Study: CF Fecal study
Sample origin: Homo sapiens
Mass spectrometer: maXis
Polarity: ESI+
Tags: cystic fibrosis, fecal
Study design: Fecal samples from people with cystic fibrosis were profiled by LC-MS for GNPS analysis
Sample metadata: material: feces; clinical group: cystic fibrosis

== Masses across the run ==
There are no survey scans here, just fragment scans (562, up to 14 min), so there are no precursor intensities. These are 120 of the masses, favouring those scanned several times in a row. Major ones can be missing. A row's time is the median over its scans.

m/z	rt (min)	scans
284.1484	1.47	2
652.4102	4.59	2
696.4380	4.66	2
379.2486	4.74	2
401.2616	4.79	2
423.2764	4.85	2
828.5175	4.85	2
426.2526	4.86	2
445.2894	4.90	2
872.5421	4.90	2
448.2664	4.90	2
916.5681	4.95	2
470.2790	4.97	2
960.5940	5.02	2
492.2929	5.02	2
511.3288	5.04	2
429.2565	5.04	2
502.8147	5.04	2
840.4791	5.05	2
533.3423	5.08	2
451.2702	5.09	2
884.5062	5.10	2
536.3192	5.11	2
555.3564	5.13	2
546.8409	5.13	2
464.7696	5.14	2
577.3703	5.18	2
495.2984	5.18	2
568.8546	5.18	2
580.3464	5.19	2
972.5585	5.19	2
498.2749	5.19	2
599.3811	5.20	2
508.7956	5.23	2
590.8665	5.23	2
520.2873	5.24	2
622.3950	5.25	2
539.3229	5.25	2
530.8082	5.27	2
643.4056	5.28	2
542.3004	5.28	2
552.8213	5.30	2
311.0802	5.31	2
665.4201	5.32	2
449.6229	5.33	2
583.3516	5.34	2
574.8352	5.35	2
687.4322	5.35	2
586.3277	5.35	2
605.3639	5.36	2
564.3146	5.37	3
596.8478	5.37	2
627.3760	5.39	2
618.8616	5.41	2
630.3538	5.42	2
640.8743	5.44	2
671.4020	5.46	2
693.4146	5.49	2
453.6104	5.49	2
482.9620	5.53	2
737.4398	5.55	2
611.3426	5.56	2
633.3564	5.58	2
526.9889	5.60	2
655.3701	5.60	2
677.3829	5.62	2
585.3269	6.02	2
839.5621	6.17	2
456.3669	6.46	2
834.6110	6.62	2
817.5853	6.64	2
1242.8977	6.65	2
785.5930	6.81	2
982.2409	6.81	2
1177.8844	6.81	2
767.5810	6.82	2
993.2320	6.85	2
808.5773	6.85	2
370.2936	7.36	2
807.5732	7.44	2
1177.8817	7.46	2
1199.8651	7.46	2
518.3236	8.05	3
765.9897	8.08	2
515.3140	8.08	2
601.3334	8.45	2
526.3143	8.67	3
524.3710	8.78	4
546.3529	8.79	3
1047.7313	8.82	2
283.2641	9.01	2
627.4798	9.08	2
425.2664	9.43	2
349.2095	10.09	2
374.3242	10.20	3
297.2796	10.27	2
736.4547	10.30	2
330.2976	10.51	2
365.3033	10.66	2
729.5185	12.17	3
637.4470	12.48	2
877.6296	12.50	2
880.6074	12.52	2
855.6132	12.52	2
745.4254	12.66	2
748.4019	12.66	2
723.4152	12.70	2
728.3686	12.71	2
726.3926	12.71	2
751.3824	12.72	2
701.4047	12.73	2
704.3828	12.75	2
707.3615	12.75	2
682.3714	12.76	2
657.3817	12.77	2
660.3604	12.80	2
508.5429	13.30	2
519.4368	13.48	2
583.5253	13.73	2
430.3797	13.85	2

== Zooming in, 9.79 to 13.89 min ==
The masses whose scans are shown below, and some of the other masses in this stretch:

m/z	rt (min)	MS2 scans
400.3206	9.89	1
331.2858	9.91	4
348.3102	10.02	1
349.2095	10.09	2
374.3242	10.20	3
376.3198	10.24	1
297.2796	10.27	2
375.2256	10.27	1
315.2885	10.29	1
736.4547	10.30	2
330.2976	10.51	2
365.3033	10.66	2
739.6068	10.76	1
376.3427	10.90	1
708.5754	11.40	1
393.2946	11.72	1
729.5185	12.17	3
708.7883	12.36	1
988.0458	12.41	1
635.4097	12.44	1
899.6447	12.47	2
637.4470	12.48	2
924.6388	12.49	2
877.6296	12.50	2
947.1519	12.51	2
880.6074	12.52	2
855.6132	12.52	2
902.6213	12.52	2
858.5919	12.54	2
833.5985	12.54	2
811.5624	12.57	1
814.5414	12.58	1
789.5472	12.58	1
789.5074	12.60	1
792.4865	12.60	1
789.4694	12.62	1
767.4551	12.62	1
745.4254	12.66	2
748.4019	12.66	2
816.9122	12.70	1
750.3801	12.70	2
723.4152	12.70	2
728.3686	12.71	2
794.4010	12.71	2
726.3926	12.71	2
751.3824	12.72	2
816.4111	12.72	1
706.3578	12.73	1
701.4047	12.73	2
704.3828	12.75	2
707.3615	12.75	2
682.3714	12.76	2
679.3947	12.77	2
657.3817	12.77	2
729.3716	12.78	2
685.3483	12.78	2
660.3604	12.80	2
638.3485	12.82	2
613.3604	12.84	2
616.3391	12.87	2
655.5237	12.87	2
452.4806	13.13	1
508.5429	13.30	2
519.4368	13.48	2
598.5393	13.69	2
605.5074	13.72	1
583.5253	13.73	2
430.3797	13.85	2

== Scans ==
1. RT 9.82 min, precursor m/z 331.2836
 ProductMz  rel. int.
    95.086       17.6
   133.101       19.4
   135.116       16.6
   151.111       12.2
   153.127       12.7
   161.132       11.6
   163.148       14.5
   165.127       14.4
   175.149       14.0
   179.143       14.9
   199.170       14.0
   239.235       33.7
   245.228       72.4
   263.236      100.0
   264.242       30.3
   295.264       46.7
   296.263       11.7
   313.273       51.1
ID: C19H39O4+; most likely C19H38O4 as [M+H]+. No structure assigned. (p = 0.94).
Structure candidates for C19H38O4 [M+H]+, most likely first: methyl (3S,5R)-3,5-dihydroxyoctadecanoate, CCCCCCCCCCCCCC(O)CC(O)CC(=O)OC 0.07 | methyl 3,9-dihydroxyoctadecanoate, CCCCCCCCCC(O)CCCCCC(O)CC(=O)OC 0.04 | other 0.89
Assigned peaks: 313.273 = C19H37O3+ (H2O lost) | 295.264 = C19H35O2+ (2 H2O lost) | 263.236 = C18H31O+ | 245.228 = C18H29+ | 239.235 = C16H31O+ (C3H8O3 lost) | 199.170 = C12H23O2+ | 179.143 = C12H19O+ | 175.149 = C13H19+ | 165.127 = C11H17O+ | 163.148 = C12H19+ | 161.132 = C12H17+ | 153.127 = C10H17O+ | 151.111 = C10H15O+ | 135.116 = C10H15+ | 133.101 = C10H13+ | 95.086 = C7H11+

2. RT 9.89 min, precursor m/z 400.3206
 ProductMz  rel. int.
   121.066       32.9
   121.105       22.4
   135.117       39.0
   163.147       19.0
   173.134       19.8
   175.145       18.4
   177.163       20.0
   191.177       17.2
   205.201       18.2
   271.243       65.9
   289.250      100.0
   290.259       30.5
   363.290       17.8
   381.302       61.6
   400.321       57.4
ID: Tentative composition C26H42NO2+. (p = 0.57).
Assigned peaks: 400.321 = C26H42NO2+ precursor | 289.250 = C20H33O+ | 271.243 = C20H31+ | 177.163 = C13H21+ | 163.147 = C12H19+ | 135.117 = C10H15+ | 121.066 = C8H9O+

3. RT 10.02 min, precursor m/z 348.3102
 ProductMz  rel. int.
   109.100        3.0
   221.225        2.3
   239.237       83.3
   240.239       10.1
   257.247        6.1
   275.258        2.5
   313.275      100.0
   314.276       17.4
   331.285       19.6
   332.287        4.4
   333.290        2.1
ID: MG 16:0, C19H38O4, [M+NH4]+ (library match).
Assigned peaks: 331.285 = C19H39O4+ (NH3 lost) | 313.275 = C19H37O3+ (H2O + NH3 lost) | 275.258 = C16H35O3+ (C3H7NO lost) | 257.247 = C16H33O2+ (C3H9NO2 lost) | 239.237 = C16H31O+ | 221.225 = C16H29+ | 109.100 = C8H13+

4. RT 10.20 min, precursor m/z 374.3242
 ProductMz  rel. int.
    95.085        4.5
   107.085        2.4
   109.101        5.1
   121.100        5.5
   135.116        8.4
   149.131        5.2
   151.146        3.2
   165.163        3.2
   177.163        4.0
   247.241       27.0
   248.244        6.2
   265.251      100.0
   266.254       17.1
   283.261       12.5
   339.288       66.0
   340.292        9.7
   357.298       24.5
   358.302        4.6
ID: [M+NH4]+ of MG 18:1, C21H40O4. (p = 0.92).
Assigned peaks: 357.298 = C21H41O4+ (NH3 lost) | 339.288 = C21H39O3+ (H2O + NH3 lost) | 283.261 = C18H35O2+ (C3H9NO2 lost) | 265.251 = C18H33O+ | 247.241 = C18H31+ | 149.131 = C11H17+ | 135.116 = C10H15+ | 121.100 = C9H13+ | 109.101 = C8H13+ | 95.085 = C7H11+

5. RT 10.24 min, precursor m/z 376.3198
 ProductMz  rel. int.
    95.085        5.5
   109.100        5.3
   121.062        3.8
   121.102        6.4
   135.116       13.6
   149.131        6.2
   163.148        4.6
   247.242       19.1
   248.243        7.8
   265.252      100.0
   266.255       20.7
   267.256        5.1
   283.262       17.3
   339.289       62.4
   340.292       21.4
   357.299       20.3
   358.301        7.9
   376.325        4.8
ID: Ranked ion formulas (unconfirmed): C24H42NO2+ 0.59. The first would be C24H41NO2 as [M+H]+. If C24H42NO2+: assigned product ions: 283.262 C18H35O2+, 265.252 C18H33O+, 247.242 C18H31+, 163.148 C12H19+, 149.131 C11H17+, 135.116 C10H15+, 121.102 C9H13+, 109.100 C8H13+, 95.085 C7H11+. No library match.

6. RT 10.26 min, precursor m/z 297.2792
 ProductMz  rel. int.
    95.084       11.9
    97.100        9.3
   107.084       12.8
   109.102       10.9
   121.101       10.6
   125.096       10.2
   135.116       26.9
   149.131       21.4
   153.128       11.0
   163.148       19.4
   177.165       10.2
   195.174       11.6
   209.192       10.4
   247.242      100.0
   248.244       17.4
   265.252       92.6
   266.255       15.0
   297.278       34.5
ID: C19H37O2+; most likely C19H36O2 as [M+H]+. No structure assigned. (p = 0.96). Likely class: Fatty Acyls.
Assigned peaks: 297.278 = C19H37O2+ precursor | 265.252 = C18H33O+ (CH4O lost) | 247.242 = C18H31+ | 195.174 = C13H23O+ | 163.148 = C12H19+ | 153.128 = C10H17O+ | 149.131 = C11H17+ | 135.116 = C10H15+ | 125.096 = C8H13O+ | 121.101 = C9H13+ | 109.102 = C8H13+ | 107.084 = C8H11+ | 97.100 = C7H13+ | 95.084 = C7H11+

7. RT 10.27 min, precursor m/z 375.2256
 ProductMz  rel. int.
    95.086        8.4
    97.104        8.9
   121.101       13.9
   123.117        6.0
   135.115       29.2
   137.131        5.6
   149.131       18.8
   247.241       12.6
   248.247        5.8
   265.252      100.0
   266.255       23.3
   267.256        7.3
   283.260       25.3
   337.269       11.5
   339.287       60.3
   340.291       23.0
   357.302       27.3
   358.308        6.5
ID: By mass alone: 123.117 C9H15+, 121.101 C9H13+, 95.086 C7H11+. Formula: undetermined. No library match.

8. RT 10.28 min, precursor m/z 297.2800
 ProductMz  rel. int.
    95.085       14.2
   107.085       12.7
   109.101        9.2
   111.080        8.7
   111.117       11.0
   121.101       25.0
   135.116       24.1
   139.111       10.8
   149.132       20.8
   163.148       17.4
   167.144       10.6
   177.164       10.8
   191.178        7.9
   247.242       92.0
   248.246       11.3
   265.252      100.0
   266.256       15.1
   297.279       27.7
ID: Composition C19H37O2+; not identified further. (p = 1.00).
Assigned peaks: 297.279 = C19H37O2+ precursor | 265.252 = C18H33O+ (CH4O lost) | 247.242 = C18H31+ | 167.144 = C11H19O+ | 163.148 = C12H19+ | 149.132 = C11H17+ | 139.111 = C9H15O+ | 135.116 = C10H15+ | 121.101 = C9H13+ | 111.117 = C8H15+ | 111.080 = C7H11O+ | 109.101 = C8H13+ | 107.085 = C8H11+ | 95.085 = C7H11+

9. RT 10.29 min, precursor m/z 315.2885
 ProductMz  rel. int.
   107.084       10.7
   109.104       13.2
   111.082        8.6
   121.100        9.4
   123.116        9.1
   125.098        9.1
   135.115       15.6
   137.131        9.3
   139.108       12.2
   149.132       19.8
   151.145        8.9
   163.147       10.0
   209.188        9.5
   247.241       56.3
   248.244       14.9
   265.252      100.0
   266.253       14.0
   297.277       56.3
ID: C19H39O3+; most likely C19H38O3 as [M+H]+. No structure assigned. (p = 0.97).
Structure candidates for C19H38O3 [M+H]+, most likely first: methyl 10-hydroxyoctadecanoate, CCCCCCCCC(O)CCCCCCCCC(=O)OC 0.15 | methyl 11-hydroxyoctadecanoate, CCCCCCCC(O)CCCCCCCCCC(=O)OC 0.11 | Methyl 12-hydroxyoctadecanoate, CCCCCCC(O)CCCCCCCCCCC(=O)OC 0.09 | methyl 13-hydroxyoctadecanoate, CCCCCC(O)CCCCCCCCCCCC(=O)OC 0.09 | methyl (9R)-9-hydroxyoctadecanoate, CCCCCCCCCC(O)CCCCCCCC(=O)OC 0.09 | other 0.47
Assigned peaks: 297.277 = C19H37O2+ (H2O lost) | 265.252 = C18H33O+ | 247.241 = C18H31+ | 163.147 = C12H19+ | 149.132 = C11H17+ | 137.131 = C10H17+ | 135.115 = C10H15+ | 123.116 = C9H15+ | 121.100 = C9H13+

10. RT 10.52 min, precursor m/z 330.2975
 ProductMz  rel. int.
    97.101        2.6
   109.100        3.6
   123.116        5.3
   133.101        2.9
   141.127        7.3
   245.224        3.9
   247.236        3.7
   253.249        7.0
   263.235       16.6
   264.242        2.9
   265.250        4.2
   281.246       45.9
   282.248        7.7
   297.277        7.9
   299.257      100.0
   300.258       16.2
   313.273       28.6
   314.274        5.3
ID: C19H40NO3+; most likely C19H36O3 as [M+NH4]+. No structure assigned. (p = 0.96).
Structure candidates for C19H36O3 [M+NH4]+, most likely first: Methyl 10-oxooctadecanoate, CCCCCCCCC(=O)CCCCCCCCC(=O)OC 0.26 | Methyl 12-oxooctadecanoate, CCCCCCC(=O)CCCCCCCCCCC(=O)OC 0.05 | Methyl 9-oxooctadecanoate, CCCCCCCCCC(=O)CCCCCCCC(=O)OC 0.03 | other 0.66
Assigned peaks: 313.273 = C19H37O3+ (NH3 lost) | 299.257 = C18H35O3+ (CH5N lost) | 281.246 = C18H33O2+ | 265.250 = C18H33O+ | 263.235 = C18H31O+ | 141.127 = C9H17O+ | 123.116 = C9H15+

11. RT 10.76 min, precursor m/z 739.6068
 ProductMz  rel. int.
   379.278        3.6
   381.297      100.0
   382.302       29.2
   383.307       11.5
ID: Composition C42H84NaO8+; not identified further. (p = 0.96)

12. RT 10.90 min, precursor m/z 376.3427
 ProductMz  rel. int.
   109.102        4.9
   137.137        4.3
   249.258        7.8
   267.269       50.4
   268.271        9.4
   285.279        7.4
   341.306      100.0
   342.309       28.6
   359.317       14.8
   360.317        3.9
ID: Likely the lipid MG 18:0 (C21H42O4, [M+NH4]+). (p = 0.73).
Assigned peaks: 359.317 = C21H43O4+ (NH3 lost) | 341.306 = C21H41O3+ (H2O + NH3 lost) | 285.279 = C18H37O2+ (C3H9NO2 lost) | 267.269 = C18H35O+ | 249.258 = C18H33+ | 109.102 = C8H13+

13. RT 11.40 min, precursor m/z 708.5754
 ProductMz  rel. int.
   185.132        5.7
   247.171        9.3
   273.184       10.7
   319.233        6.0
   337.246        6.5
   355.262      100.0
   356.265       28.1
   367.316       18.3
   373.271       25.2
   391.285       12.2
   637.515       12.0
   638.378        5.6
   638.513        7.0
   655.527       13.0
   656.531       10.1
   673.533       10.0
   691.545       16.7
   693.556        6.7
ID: Precursor loses NH3 to 691.545, H2O + NH3 to 673.533. Formula: undetermined. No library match.

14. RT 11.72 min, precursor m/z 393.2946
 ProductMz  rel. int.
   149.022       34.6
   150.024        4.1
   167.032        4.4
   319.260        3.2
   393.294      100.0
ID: C22H42NaO4+; most likely C22H42O4 as [M+Na]+. No structure assigned.

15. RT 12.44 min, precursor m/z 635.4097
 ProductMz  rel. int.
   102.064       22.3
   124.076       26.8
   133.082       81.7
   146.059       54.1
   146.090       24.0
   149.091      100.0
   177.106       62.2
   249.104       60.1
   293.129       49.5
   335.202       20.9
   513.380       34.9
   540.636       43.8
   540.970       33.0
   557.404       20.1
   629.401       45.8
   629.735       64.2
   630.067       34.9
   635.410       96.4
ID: By mass alone: 149.091 C5H13N2O3+, 124.076 C7H10NO+. Formula: undetermined. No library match.

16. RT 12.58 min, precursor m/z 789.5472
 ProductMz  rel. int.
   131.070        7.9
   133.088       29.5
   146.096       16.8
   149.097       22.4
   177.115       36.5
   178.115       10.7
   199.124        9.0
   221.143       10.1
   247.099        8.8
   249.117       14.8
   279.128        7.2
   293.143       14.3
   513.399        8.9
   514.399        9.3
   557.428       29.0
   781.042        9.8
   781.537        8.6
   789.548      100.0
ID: By mass alone: 146.096 C10H12N+. Formula: undetermined. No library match.

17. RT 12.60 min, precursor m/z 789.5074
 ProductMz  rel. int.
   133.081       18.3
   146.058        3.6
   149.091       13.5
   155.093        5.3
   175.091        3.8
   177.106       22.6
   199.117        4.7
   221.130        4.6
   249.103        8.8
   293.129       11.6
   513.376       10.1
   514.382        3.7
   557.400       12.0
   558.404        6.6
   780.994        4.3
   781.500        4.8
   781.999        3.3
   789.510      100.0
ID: By mass alone: 149.091 C5H13N2O3+. Formula: undetermined. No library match.

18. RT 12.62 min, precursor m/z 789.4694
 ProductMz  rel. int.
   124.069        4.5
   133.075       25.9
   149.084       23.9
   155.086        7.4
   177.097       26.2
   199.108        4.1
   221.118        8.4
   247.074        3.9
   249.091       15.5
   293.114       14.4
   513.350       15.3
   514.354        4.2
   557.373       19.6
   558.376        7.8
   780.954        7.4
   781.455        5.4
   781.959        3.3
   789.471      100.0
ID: By mass alone: 155.086 C12H11+. Formula: undetermined. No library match.

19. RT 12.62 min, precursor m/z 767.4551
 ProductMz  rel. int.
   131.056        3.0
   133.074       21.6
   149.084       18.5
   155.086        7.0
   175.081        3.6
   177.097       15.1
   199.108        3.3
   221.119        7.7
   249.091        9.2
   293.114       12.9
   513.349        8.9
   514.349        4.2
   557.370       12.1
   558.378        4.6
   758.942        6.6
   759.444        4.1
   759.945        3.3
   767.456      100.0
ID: By mass alone: 155.086 C12H11+. Formula: undetermined. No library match.

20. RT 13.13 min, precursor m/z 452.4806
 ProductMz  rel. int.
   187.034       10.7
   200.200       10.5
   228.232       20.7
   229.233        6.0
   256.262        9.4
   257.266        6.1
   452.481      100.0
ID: [M+H]+ of C30H61NO; a weak lead is N-hexadecyltetradecanamide, CCCCCCCCCCCCCCCCNC(=O)CCCCCCCCCCCCC or something close to it. (p = 0.52). Likely class: Fatty Acyls.
Structure candidates for C30H61NO [M+H]+, most likely first: N-hexadecyltetradecanamide, CCCCCCCCCCCCCCCCNC(=O)CCCCCCCCCCCCC 0.36 | N-octadecyldodecanamide, CCCCCCCCCCCCCCCCCCNC(=O)CCCCCCCCCCC 0.33 | N-tetradecylhexadecanamide, CCCCCCCCCCCCCCCC(=O)NCCCCCCCCCCCCCC 0.11 | other 0.20
Assigned peaks: 452.481 = C30H62NO+ precursor | 256.262 = C16H34NO+ | 228.232 = C14H30NO+ | 200.200 = C12H26NO+

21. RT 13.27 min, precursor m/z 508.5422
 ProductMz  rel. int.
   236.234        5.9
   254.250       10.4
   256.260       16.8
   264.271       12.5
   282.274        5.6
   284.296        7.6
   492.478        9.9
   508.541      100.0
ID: Tentative composition C34H70NO+. This spectrum alone may not be enough to confirm it.

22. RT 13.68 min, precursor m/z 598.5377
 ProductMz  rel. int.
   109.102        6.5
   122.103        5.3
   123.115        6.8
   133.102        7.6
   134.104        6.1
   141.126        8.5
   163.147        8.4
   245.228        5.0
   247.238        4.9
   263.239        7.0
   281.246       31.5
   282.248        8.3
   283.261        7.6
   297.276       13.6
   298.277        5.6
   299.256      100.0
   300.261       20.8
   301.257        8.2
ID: By mass alone: 133.102 C10H13+, 109.102 C8H13+. Formula: undetermined. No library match.

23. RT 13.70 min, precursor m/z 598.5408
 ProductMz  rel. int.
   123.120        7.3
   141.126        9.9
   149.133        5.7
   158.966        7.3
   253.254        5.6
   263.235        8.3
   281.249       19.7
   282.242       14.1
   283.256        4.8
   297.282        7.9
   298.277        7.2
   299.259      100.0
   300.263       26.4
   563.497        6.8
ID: Ranked ion formulas (unconfirmed): C36H72NO5+ 0.86. The first would be C36H68O5 as [M+NH4]+. If C36H72NO5+: assigned ions: 563.497 C36H67O4+, 299.259 C18H35O3+, 282.242 C17H32NO2+, 281.249 C18H33O2+, 263.235 C18H31O+, 253.254 C17H33O+, 149.133 C11H17+, 141.126 C9H17O+. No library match.

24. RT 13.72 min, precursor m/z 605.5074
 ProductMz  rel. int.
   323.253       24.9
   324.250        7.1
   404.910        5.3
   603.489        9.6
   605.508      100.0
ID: C36H70NaO5+; most likely C36H70O5 as [M+Na]+. No structure assigned. Another ion of the same compound would help confirm this. (p = 0.91).
Assigned peaks: 605.508 = C36H70NaO5+ precursor | 323.253 = C18H36NaO3+

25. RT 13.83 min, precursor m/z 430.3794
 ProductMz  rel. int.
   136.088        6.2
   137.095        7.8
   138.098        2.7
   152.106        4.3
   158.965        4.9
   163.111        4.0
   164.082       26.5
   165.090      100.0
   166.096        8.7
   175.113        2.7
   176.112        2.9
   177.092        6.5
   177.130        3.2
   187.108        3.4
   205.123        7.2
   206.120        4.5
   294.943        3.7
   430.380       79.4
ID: Ranked ion formulas (unconfirmed): C27H48N3O+ 0.31. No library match.

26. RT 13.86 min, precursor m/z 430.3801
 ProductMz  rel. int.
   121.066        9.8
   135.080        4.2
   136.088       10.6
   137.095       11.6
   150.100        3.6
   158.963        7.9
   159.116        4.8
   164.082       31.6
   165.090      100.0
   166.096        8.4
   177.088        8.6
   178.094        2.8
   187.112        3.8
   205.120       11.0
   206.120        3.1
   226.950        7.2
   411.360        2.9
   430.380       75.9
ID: Ranked ion formulas (unconfirmed): C27H48N3O+ 0.58. The first would be C27H47N3O as [M+H]+. If C27H48N3O+: assigned product ions: 164.082 C8H10N3O+, 159.116 C12H15+, 137.095 C9H13O+, 135.080 C9H11O+, 121.066 C8H9O+. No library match.

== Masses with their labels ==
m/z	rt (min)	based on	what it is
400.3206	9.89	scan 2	tentatively C26H42NO2+
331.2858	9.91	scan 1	probably C19H38O4 [M+H]+
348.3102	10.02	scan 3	putatively MG 16:0, C19H38O4 [M+NH4]+
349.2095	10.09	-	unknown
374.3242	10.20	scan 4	MG 18:1, C21H40O4 [M+NH4]+
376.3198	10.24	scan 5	unknown
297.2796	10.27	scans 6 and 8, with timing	probably [M+H-H2O]+ of the molecule that gives 315.2885 (C19H38O3)
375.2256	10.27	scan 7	unknown
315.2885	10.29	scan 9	probably C19H38O3 [M+H]+
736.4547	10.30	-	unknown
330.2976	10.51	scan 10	probably C19H36O3 [M+NH4]+
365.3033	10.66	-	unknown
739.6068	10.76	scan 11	C42H84NaO8+
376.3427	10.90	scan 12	likely MG 18:0, C21H42O4 [M+NH4]+
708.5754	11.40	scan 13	unknown
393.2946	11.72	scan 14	probably C22H42O4 [M+Na]+
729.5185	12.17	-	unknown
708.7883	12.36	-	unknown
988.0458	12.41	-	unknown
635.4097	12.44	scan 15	unknown
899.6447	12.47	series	likely an ethoxylated polymer, in a series with steps of C2H4O
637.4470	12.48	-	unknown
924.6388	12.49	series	likely an ethoxylated polymer, in a series with steps of C2H4O
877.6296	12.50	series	likely an ethoxylated polymer, in a series with steps of C2H4O
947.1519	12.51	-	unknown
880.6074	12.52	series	likely an ethoxylated polymer, in a series with steps of C2H4O
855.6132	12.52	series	likely an ethoxylated polymer, in a series with steps of C2H4O
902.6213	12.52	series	likely an ethoxylated polymer, in a series with steps of C2H4O
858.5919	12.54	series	likely an ethoxylated polymer, in a series with steps of C2H4O
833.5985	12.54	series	likely an ethoxylated polymer, in a series with steps of C2H4O
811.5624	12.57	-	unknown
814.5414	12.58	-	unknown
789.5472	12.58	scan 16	unknown
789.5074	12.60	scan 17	unknown
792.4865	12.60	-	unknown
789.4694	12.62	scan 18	unknown
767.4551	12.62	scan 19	unknown
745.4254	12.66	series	likely an ethoxylated polymer, in a series with steps of C2H4O
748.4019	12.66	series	likely an ethoxylated polymer, in a series with steps of C2H4O
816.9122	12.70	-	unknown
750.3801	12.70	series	likely an ethoxylated polymer, in a series with steps of C2H4O
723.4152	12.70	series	likely an ethoxylated polymer, in a series with steps of C2H4O
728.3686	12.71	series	likely an ethoxylated polymer, in a series with steps of C2H4O
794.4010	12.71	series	likely an ethoxylated polymer, in a series with steps of C2H4O
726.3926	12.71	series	likely an ethoxylated polymer, in a series with steps of C2H4O
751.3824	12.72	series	likely an ethoxylated polymer, in a series with steps of C2H4O
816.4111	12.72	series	likely an ethoxylated polymer, in a series with steps of C2H4O
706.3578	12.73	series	likely an ethoxylated polymer, in a series with steps of C2H4O
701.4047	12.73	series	likely an ethoxylated polymer, in a series with steps of C2H4O
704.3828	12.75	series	likely an ethoxylated polymer, in a series with steps of C2H4O
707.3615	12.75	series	likely an ethoxylated polymer, in a series with steps of C2H4O
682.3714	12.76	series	likely an ethoxylated polymer, in a series with steps of C2H4O
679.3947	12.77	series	likely an ethoxylated polymer, in a series with steps of C2H4O
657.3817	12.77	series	likely an ethoxylated polymer, in a series with steps of C2H4O
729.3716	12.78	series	likely an ethoxylated polymer, in a series with steps of C2H4O
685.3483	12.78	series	likely an ethoxylated polymer, in a series with steps of C2H4O
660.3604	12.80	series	likely an ethoxylated polymer, in a series with steps of C2H4O
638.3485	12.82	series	likely an ethoxylated polymer, in a series with steps of C2H4O
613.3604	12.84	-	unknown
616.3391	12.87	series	likely an ethoxylated polymer, in a series with steps of C2H4O
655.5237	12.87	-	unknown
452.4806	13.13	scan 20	tentatively N-hexadecyltetradecanamide or an isomer, C30H61NO [M+H]+
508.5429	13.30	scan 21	tentatively C34H70NO+
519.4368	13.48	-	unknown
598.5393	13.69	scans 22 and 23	unknown
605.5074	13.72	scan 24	probably C36H70O5 [M+Na]+
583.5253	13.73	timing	probably [M+H]+ of the molecule that gives 605.5074 (C36H70O5)
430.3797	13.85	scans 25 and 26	unknown

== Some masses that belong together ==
- At 10.29 min, 2 masses probably come from one molecule, C19H38O3: 315.2885 [M+H]+ and 297.2796 [M+H-H2O]+.
- At 13.72 min, 2 masses probably come from one molecule, C36H70O5: 605.5074 [M+Na]+ and 583.5253 [M+H]+.